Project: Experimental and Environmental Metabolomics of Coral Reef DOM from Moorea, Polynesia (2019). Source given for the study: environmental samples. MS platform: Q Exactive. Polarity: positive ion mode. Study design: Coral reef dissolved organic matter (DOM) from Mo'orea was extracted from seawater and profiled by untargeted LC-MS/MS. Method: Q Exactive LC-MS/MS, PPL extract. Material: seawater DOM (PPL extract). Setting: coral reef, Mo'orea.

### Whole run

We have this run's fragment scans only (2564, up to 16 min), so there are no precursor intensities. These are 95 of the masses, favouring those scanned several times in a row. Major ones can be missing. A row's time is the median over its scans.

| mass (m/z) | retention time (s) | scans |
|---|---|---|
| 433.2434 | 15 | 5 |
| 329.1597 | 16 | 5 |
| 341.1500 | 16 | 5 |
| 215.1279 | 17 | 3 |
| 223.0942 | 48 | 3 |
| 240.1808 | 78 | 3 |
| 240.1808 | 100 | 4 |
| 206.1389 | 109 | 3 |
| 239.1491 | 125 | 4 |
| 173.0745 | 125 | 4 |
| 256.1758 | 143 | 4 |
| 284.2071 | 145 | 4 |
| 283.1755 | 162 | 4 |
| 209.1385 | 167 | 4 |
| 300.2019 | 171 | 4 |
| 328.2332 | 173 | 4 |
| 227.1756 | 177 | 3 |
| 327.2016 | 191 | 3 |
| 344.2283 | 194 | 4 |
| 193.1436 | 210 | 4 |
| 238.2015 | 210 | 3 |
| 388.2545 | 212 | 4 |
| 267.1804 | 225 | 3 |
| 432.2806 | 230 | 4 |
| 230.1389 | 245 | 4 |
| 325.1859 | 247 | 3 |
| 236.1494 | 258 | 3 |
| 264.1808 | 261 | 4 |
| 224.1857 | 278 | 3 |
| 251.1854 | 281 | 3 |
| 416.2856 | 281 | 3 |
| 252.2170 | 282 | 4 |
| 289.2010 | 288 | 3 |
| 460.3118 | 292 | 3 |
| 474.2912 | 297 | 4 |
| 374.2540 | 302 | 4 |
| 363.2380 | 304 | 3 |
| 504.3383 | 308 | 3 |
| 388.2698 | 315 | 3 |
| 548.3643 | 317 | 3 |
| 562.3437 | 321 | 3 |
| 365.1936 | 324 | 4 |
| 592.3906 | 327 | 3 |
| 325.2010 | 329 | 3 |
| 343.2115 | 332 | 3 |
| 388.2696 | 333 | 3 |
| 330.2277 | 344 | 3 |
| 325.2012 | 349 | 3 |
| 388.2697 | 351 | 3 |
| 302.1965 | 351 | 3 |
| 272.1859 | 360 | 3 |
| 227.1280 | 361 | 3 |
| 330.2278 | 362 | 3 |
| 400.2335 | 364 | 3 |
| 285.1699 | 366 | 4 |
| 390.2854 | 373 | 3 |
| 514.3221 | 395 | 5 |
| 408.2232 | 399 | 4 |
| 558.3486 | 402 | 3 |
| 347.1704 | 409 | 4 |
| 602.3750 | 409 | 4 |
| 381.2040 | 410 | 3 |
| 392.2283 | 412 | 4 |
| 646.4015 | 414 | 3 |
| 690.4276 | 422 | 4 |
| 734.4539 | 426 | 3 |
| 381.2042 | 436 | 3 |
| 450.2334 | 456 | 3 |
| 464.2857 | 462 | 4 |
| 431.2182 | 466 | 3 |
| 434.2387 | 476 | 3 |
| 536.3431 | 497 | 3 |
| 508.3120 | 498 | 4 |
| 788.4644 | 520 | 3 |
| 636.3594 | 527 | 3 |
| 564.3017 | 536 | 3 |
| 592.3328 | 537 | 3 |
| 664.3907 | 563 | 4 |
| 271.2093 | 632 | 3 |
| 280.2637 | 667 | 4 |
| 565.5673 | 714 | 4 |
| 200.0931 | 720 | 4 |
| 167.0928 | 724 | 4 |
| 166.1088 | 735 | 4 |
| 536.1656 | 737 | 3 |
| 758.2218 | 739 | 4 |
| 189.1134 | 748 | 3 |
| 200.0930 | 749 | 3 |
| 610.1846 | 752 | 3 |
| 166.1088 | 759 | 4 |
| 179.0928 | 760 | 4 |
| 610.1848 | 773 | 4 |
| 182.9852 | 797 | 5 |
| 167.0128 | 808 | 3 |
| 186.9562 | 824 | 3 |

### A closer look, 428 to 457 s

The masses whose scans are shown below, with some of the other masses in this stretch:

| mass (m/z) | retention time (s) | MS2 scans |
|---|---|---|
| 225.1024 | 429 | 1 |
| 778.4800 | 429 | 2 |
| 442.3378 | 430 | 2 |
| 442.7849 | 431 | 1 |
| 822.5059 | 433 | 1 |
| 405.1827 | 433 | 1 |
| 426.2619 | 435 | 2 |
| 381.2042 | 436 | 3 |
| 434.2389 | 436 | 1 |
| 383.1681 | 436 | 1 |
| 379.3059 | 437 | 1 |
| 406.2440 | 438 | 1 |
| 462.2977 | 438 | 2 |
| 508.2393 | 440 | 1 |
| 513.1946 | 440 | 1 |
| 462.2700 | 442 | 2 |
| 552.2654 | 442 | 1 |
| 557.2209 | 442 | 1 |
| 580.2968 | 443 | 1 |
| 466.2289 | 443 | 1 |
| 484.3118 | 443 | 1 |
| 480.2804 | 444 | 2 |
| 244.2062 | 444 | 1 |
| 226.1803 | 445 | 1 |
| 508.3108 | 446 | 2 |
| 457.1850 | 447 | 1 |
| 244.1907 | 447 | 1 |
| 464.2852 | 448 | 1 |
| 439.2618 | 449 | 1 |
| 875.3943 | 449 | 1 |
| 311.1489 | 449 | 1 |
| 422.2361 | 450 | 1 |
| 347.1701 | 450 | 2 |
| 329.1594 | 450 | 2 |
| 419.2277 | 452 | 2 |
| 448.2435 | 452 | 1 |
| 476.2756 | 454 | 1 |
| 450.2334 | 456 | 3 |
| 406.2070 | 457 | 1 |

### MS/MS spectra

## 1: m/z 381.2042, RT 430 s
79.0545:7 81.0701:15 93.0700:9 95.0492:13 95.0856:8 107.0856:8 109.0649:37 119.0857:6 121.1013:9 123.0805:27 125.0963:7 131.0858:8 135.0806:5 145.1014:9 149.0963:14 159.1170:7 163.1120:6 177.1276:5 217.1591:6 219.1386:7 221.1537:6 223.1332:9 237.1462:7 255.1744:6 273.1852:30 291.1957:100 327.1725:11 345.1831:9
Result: Ion formula probably C22H30NaO4+. Another ion of the same compound would help confirm this. (p = 0.78).
Assigned peaks: 79.0545: C6H7+ | 81.0701: C6H9+ | 93.0700: C7H9+ | 95.0492: C6H7O+ | 95.0856: C7H11+ | 107.0856: C8H11+ | 109.0649: C7H9O+ | 119.0857: C9H11+ | 121.1013: C9H13+ | 123.0805: C8H11O+ | 125.0963: C8H13O+ | 131.0858: C10H11+ | 135.0806: C9H11O+ | 145.1014: C11H13+ | 149.0963: C10H13O+ | 159.1170: C12H15+ | 163.1120: C11H15O+ | 177.1276: C12H17O+ | 217.1591: C15H21O+ | 219.1386: C14H19O2+ | 221.1537: C14H21O2+ | 223.1332: C13H19O3+ | 237.1462: C12H22NaO3+ | 255.1744: C18H23O+ | 273.1852: C18H25O2+ | 291.1957: C18H27O3+

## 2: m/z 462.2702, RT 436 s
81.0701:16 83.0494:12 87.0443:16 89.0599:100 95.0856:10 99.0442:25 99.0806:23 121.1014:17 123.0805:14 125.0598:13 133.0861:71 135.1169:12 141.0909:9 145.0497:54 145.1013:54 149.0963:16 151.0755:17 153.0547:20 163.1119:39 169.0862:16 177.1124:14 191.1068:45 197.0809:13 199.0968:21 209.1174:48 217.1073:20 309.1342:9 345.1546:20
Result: C22H40NO9+; most likely C22H36O9 as [M+NH4]+. No structure assigned. (p = 0.93).
Assigned peaks: 81.0701: C6H9+ | 83.0494: C5H7O+ | 87.0443: C4H7O2+ | 89.0599: C4H9O2+ | 95.0856: C7H11+ | 99.0442: C5H7O2+ | 99.0806: C6H11O+ | 121.1014: C9H13+ | 123.0805: C8H11O+ | 125.0598: C7H9O2+ | 133.0861: C6H13O3+ | 135.1169: C10H15+ | 141.0909: C8H13O2+ | 145.0497: C6H9O4+ | 145.1013: C11H13+ | 149.0963: C10H13O+ | 151.0755: C9H11O2+ | 153.0547: C8H9O3+ | 163.1119: C11H15O+ | 169.0862: C9H13O3+ | 177.1124: C8H17O4+ | 191.1068: C12H15O2+ | 197.0809: C10H13O4+ | 199.0968: C10H15O4+ | 209.1174: C12H17O3+ | 217.1073: C10H17O5+ | 345.1546: C16H25O8+

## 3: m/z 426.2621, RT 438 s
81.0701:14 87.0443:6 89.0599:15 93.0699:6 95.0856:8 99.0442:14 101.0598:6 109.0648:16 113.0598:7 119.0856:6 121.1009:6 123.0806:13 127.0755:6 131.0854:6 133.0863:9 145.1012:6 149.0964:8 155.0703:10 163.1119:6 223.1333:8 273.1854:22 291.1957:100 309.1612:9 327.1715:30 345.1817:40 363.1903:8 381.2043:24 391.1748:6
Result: Losses from the precursor: C2H7N to 381.2043. Candidate ion formulas, none certain: C19H41NO7P+, score 0.71. If right, neutral C19H40NO7P, [M+H]+. Under C19H41NO7P+: fragment formulas: 381.2043 C17H34O7P+, 345.1817 C17H30O5P+, 327.1715 C17H28O4P+, 309.1612 C17H26O3P+, 291.1957 C18H27O3+, 273.1854 C18H25O2+, 223.1333 C13H19O3+, 163.1119 C11H15O+, 155.0703 C8H11O3+, 149.0964 C10H13O+, 145.1012 C11H13+, 133.0863 C6H13O3+, 131.0854 C10H11+, 127.0755 C7H11O2+, 123.0806 C8H11O+, 121.1009 C9H13+, 119.0856 C9H11+, 113.0598 C6H9O2+, 109.0648 C7H9O+, 101.0598 C5H9O2+, 99.0442 C5H7O2+, 95.0856 C7H11+, 93.0699 C7H9+, 89.0599 C4H9O2+, 87.0443 C4H7O2+, 81.0701 C6H9+. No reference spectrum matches.

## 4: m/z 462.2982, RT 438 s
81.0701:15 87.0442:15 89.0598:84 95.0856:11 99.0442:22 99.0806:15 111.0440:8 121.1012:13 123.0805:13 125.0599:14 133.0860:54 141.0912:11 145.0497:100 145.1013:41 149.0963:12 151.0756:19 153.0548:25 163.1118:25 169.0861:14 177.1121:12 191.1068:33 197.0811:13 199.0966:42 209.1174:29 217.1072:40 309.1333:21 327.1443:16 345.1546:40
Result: Candidate ion formulas, none certain: C23H45NO6P+, score 0.66. If right, neutral C23H44NO6P, [M+H]+. Under C23H45NO6P+: assigned product ions: 209.1174 C12H17O3+, 191.1068 C12H15O2+, 169.0861 C9H13O3+, 163.1118 C11H15O+, 153.0548 C8H9O3+, 151.0756 C9H11O2+, 149.0963 C10H13O+, 145.1013 C11H13+, 141.0912 C8H13O2+, 125.0599 C7H9O2+, 123.0805 C8H11O+, 121.1012 C9H13+, 111.0440 C6H7O2+, 99.0806 C6H11O+, 99.0442 C5H7O2+, 95.0856 C7H11+, 87.0442 C4H7O2+, 81.0701 C6H9+. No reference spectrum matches.

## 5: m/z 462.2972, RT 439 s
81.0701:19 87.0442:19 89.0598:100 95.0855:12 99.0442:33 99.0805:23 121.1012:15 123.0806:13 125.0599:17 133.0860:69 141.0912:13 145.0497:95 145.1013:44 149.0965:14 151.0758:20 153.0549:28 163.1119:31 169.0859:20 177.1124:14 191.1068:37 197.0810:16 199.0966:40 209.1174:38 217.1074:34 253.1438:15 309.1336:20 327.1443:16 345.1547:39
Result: By mass alone: 163.1119 C11H15O+, 153.0549 C8H9O3+, 151.0758 C9H11O2+, 149.0965 C10H13O+, 145.1013 C11H13+, 145.0497 C6H9O4+, 141.0912 C8H13O2+, 133.0860 C6H13O3+, 125.0599 C7H9O2+, 123.0806 C8H11O+, 121.1012 C9H13+, 99.0805 C6H11O+, 99.0442 C5H7O2+, 95.0855 C7H11+, 89.0598 C4H9O2+, 87.0442 C4H7O2+, 81.0701 C6H9+. Possible markers: 133.0860 (polyethylene glycol unit), 89.0598 (polyethylene glycol unit). Candidate ion formulas, none certain: C25H40N3O5+, score 0.29; C23H45NO6P+, score 0.10. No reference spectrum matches.

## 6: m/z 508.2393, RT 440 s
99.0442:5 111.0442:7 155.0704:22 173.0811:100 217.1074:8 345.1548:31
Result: C22H38NO12+; most likely C22H34O12 as [M+NH4]+. No structure assigned. (p = 0.89).
Assigned peaks: 99.0442: C5H7O2+ | 111.0442: C6H7O2+ | 155.0704: C8H11O3+ | 173.0811: C8H13O4+ | 217.1074: C10H17O5+ | 345.1548: C16H25O8+
Structure candidates for C22H34O12 [M+NH4]+, most likely first: O=C(O)CCCCC(=O)OCCOC(=O)CCCCC(=O)OCCOC(=O)CCCCC(=O)O (in silico) (19%) | bis[2-[2-(4-oxobutanoyloxy)ethoxy]ethyl] hexanedioate, O=CCCC(=O)OCCOCCOC(=O)CCCCC(=O)OCCOCCOC(=O)CCC=O (3%) | other (78%)

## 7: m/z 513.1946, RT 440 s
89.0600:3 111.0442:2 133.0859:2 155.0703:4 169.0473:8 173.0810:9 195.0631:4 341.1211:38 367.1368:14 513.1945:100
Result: Appears at about the same time as scan 6, and the two masses fit one molecule, C22H34O12, as [M+NH4]+ there and [M+Na]+ here. The ion is then C22H34NaO12+.
Assigned peaks: 89.0600: C4H9O2+ | 111.0442: C6H7O2+ | 133.0859: C6H13O3+ | 155.0703: C8H11O3+ | 169.0473: C6H10NaO4+ | 173.0810: C8H13O4+ | 195.0631: C8H12NaO4+ | 341.1211: C14H22NaO8+ | 367.1368: C16H24NaO8+ | 513.1945: precursor
Structure candidates for C22H34O12 [M+Na]+, most likely first: O=C(O)CCCCC(=O)OCCOC(=O)CCCCC(=O)OCCOC(=O)CCCCC(=O)O (in silico) (17%) | other (83%)

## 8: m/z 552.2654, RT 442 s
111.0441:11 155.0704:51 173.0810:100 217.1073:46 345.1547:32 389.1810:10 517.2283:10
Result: C24H42NO13+; most likely C24H38O13 as [M+NH4]+. No structure assigned. (p = 0.98).
Assigned peaks: 111.0441: C6H7O2+ | 155.0704: C8H11O3+ | 173.0810: C8H13O4+ | 217.1073: C10H17O5+ | 345.1547: C16H25O8+ | 389.1810: C18H29O9+ | 517.2283: C24H37O12+
Structure candidates for C24H38O13 [M+NH4]+, most likely first: O=C(O)CCCCC(=O)OCCOC(=O)CCCCC(=O)OCCOC(=O)CCCCC(=O)OCCO (in silico) (8%) | O=C(O)CCCCC(=O)OCCOCCOC(=O)CCCCC(=O)OCCOC(=O)CCCCC(=O)O (in silico) (3%) | other (89%)

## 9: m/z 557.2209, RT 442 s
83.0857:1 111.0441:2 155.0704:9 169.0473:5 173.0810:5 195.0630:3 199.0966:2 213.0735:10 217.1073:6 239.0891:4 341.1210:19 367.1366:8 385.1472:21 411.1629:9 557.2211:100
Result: Appears at about the same time as scan 8, and together they fit one molecule, C24H38O13, as [M+NH4]+ there and [M+Na]+ here. That would make the ion C24H38NaO13+.
Assigned peaks: 83.0857: C6H11+ | 111.0441: C6H7O2+ | 155.0704: C8H11O3+ | 169.0473: C6H10NaO4+ | 173.0810: C8H13O4+ | 195.0630: C8H12NaO4+ | 199.0966: C10H15O4+ | 213.0735: C8H14NaO5+ | 217.1073: C10H17O5+ | 239.0891: C10H16NaO5+ | 341.1210: C14H22NaO8+ | 367.1366: C16H24NaO8+ | 385.1472: C16H26NaO9+ | 411.1629: C18H28NaO9+ | 557.2211: precursor
Structure candidates for C24H38O13 [M+Na]+, most likely first: O=C(O)CCCCC(=O)OCCOC(=O)CCCCC(=O)OCCOC(=O)CCCCC(=O)OCCO (in silico) (17%) | other (83%)

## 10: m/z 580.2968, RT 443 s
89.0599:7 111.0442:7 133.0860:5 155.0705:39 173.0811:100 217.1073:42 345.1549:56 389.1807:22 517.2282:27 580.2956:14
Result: C26H46NO13+; most likely C26H42O13 as [M+NH4]+. No structure assigned. (p = 0.90).
Assigned peaks: 89.0599: C4H9O2+ | 111.0442: C6H7O2+ | 133.0860: C6H13O3+ | 155.0705: C8H11O3+ | 173.0811: C8H13O4+ | 217.1073: C10H17O5+ | 345.1549: C16H25O8+ | 389.1807: C18H29O9+ | 517.2282: C24H37O12+ | 580.2956: precursor

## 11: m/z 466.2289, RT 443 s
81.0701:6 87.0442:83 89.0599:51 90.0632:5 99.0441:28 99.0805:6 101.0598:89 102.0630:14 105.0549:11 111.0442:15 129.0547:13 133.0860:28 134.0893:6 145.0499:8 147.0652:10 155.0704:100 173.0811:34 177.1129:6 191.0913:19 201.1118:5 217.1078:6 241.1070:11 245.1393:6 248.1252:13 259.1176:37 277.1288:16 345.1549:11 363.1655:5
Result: C20H36NO11+; most likely C20H32O11 as [M+NH4]+. No structure assigned. (p = 0.98).
Assigned peaks: 81.0701: C6H9+ | 87.0442: C4H7O2+ | 89.0599: C4H9O2+ | 99.0441: C5H7O2+ | 99.0805: C6H11O+ | 101.0598: C5H9O2+ | 105.0549: C4H9O3+ | 111.0442: C6H7O2+ | 133.0860: C6H13O3+ | 145.0499: C6H9O4+ | 147.0652: C6H11O4+ | 155.0704: C8H11O3+ | 173.0811: C8H13O4+ | 177.1129: C8H17O4+ | 191.0913: C8H15O5+ | 201.1118: C10H17O4+ | 217.1078: C10H17O5+ | 241.1070: C12H17O5+ | 245.1393: C12H21O5+ | 259.1176: C12H19O6+ | 277.1288: C12H21O7+ | 345.1549: C16H25O8+ | 363.1655: C16H27O9+

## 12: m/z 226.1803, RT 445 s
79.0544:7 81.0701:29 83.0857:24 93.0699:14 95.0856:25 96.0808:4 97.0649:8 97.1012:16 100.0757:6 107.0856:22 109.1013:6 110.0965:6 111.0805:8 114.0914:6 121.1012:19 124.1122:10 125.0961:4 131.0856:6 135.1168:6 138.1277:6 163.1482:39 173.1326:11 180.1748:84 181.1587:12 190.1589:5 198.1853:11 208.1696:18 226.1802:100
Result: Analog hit: Brassylic acid | O=C(O)CCCCCCCCCCCC(=O)O | [M+H-H2O]+ | delta -0.9840 | +HN -O. 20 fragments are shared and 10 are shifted. That gives C13H24NO2+. Suggests O replaced by NH (such as acid to amide). The link is tentative.
Assigned peaks: 79.0544: C6H7+ | 81.0701: C6H9+ | 83.0857: C6H11+ | 93.0699: C7H9+ | 95.0856: C7H11+ | 96.0808: C6H10N+ | 97.0649: C6H9O+ | 97.1012: C7H13+ | 100.0757: C5H10NO+ | 107.0856: C8H11+ | 109.1013: C8H13+ | 110.0965: C7H12N+ | 111.0805: C7H11O+ | 114.0914: C6H12NO+ | 121.1012: C9H13+ | 124.1122: C8H14N+ | 125.0961: C8H13O+ | 131.0856: C10H11+ | 135.1168: C10H15+ | 138.1277: C9H16N+ | 163.1482: C12H19+ | 173.1326: C13H17+ | 180.1748: C12H22N+ | 181.1587: C12H21O+ | 190.1589: C13H20N+ | 208.1696: C13H22NO+ | 226.1802: precursor

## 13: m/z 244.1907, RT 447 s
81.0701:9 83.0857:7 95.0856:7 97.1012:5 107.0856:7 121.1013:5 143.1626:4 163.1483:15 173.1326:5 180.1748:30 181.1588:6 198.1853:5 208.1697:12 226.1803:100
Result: C13H26NO3+; most likely C13H25NO3 as [M+H]+. No structure assigned. (p = 0.98). Class: Fatty Acyls.
Assigned peaks: 81.0701: C6H9+ | 83.0857: C6H11+ | 95.0856: C7H11+ | 97.1012: C7H13+ | 107.0856: C8H11+ | 121.1013: C9H13+ | 163.1483: C12H19+ | 173.1326: C13H17+ | 180.1748: C12H22N+ | 181.1588: C12H21O+ | 198.1853: C12H24NO+ | 208.1697: C13H22NO+ | 226.1803: C13H24NO2+
Structure candidates for C13H25NO3 [M+H]+, most likely first: 13-amino-13-oxotridecanoic acid, NC(=O)CCCCCCCCCCCC(=O)O (in silico) (21%) | other (79%)

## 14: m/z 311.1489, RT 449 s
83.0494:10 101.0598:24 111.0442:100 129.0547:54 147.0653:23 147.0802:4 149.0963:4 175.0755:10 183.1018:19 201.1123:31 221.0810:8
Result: C16H23O6+; most likely C16H22O6 as [M+H]+. No structure assigned. A better scan would help confirm this. (p = 0.81).
Assigned peaks: 83.0494: C5H7O+ | 101.0598: C5H9O2+ | 111.0442: C6H7O2+ | 147.0653: C6H11O4+ | 147.0802: C10H11O+ | 149.0963: C10H13O+ | 175.0755: C11H11O2+ | 183.1018: C10H15O3+ | 201.1123: C10H17O4+ | 221.0810: C12H13O4+

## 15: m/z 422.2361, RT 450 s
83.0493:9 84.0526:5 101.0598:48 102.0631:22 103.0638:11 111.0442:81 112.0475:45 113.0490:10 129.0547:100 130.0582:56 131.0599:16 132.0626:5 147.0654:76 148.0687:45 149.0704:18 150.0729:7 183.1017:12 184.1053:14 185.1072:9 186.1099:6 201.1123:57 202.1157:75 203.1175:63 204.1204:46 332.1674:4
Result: By mass alone: 147.0654 C6H11O4+, 111.0442 C6H7O2+, 101.0598 C5H9O2+, 83.0493 C5H7O+. Formula: undetermined. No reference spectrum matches.

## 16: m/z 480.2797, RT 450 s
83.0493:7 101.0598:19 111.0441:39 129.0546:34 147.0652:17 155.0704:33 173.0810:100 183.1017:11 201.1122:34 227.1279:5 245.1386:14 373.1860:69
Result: C22H42NO10+; most likely C22H38O10 as [M+NH4]+. No structure assigned. (p = 0.99).
Assigned peaks: 83.0493: C5H7O+ | 101.0598: C5H9O2+ | 111.0441: C6H7O2+ | 147.0652: C6H11O4+ | 155.0704: C8H11O3+ | 173.0810: C8H13O4+ | 183.1017: C10H15O3+ | 201.1122: C10H17O4+ | 227.1279: C12H19O4+ | 245.1386: C12H21O5+

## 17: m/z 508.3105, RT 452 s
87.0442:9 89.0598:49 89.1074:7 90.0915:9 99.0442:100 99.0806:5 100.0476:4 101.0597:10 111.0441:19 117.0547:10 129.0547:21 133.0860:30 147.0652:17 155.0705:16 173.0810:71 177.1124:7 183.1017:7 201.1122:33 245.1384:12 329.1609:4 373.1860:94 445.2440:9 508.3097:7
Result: Ion formula probably C24H46NO10+. This spectrum alone may not be enough to confirm it. (p = 0.53).
Assigned peaks: 87.0442: C4H7O2+ | 89.0598: C4H9O2+ | 99.0442: C5H7O2+ | 99.0806: C6H11O+ | 101.0597: C5H9O2+ | 111.0441: C6H7O2+ | 117.0547: C5H9O3+ | 133.0860: C6H13O3+ | 147.0652: C6H11O4+ | 155.0705: C8H11O3+ | 173.0810: C8H13O4+ | 177.1124: C8H17O4+ | 183.1017: C10H15O3+ | 201.1122: C10H17O4+ | 245.1384: C12H21O5+ | 445.2440: C22H37O9+ | 508.3097: precursor

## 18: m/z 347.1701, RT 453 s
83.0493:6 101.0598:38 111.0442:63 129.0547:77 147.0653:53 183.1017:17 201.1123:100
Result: The ion is C16H27O8+. (p = 1.00).
Assigned peaks: 83.0493: C5H7O+ | 101.0598: C5H9O2+ | 111.0442: C6H7O2+ | 147.0653: C6H11O4+ | 183.1017: C10H15O3+ | 201.1123: C10H17O4+

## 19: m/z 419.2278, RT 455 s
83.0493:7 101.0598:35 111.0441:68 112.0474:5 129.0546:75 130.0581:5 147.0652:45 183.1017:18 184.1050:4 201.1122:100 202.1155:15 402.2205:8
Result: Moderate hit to (AA-BD)2 linear, O=C(O)CCCCC(=O)OCCCCOC(=O)CCCCC(=O)OCCCCO; C20H34O9 as [M+H]+. The formula is firmer than the structure.
Assigned peaks: 83.0493: C5H7O+ | 101.0598: C5H9O2+ | 111.0441: C6H7O2+ | 147.0652: C6H11O4+ | 183.1017: C10H15O3+ | 201.1122: C10H17O4+

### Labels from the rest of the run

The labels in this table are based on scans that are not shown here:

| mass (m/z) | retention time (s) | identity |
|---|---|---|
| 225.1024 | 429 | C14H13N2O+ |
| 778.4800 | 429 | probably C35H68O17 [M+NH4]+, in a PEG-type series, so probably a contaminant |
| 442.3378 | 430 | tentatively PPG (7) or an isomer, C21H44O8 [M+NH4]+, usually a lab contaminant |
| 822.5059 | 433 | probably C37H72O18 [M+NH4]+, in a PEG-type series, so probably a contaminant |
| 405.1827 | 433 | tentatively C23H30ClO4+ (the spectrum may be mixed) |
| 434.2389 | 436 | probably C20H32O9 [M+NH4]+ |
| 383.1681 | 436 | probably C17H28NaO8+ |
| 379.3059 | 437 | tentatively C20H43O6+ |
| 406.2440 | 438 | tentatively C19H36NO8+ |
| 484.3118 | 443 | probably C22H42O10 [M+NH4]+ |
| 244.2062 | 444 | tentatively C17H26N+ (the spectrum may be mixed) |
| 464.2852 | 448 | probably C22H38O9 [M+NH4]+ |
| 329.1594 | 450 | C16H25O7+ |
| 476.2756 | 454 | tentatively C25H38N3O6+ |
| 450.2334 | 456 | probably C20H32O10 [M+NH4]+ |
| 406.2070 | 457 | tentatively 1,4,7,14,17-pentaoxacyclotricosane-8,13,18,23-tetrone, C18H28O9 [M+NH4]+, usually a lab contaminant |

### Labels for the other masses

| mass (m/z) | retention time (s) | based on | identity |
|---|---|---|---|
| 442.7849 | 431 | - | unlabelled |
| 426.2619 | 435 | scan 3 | unlabelled |
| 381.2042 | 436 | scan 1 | tentatively C22H30NaO4+ |
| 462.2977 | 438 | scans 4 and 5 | unlabelled |
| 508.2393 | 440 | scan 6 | probably C22H34O12 [M+NH4]+ |
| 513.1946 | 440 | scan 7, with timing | probably [M+Na]+ of the molecule that gives 508.2393 (C22H34O12) |
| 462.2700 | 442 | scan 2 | probably C22H36O9 [M+NH4]+ |
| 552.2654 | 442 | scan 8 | probably C24H38O13 [M+NH4]+ |
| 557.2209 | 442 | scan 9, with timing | probably [M+Na]+ of the molecule that gives 552.2654 (C24H38O13) |
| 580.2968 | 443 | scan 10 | probably C26H42O13 [M+NH4]+ |
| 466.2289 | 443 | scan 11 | probably C20H32O11 [M+NH4]+ |
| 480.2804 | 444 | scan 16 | probably C22H38O10 [M+NH4]+ |
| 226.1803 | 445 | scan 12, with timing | probably [M+H-H2O]+ of the molecule that gives 244.1907 (C13H25NO3) |
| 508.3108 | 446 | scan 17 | tentatively C24H46NO10+ |
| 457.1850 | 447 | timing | probably [M+K]+ of the molecule that gives 419.2277 (tentatively (AA-BD)2 linear or an isomer), usually a lab contaminant |
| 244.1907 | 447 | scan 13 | probably C13H25NO3 [M+H]+ |
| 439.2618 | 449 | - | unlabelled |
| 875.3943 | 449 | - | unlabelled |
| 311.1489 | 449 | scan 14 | probably C16H22O6 [M+H]+ |
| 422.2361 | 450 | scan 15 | unlabelled |
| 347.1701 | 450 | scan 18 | C16H27O8+ |
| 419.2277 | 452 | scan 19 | tentatively (AA-BD)2 linear or an isomer, C20H34O9 [M+H]+, usually a lab contaminant |
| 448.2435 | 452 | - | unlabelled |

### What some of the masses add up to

- At 440 s, 2 masses probably come from one molecule, C22H34O12: 508.2393 [M+NH4]+ and 513.1946 [M+Na]+.
- At 442 s, 2 masses probably come from one molecule, C24H38O13: 552.2654 [M+NH4]+ and 557.2209 [M+Na]+.
- At 447 s, 2 masses probably come from one molecule, C13H25NO3: 244.1907 [M+H]+ and 226.1803 [M+H-H2O]+.
- At 452 s, 2 masses probably come from one molecule, tentatively (AA-BD)2 linear or an isomer (C20H34O9), usually a lab contaminant: 419.2277 [M+H]+ and 457.1850 [M+K]+.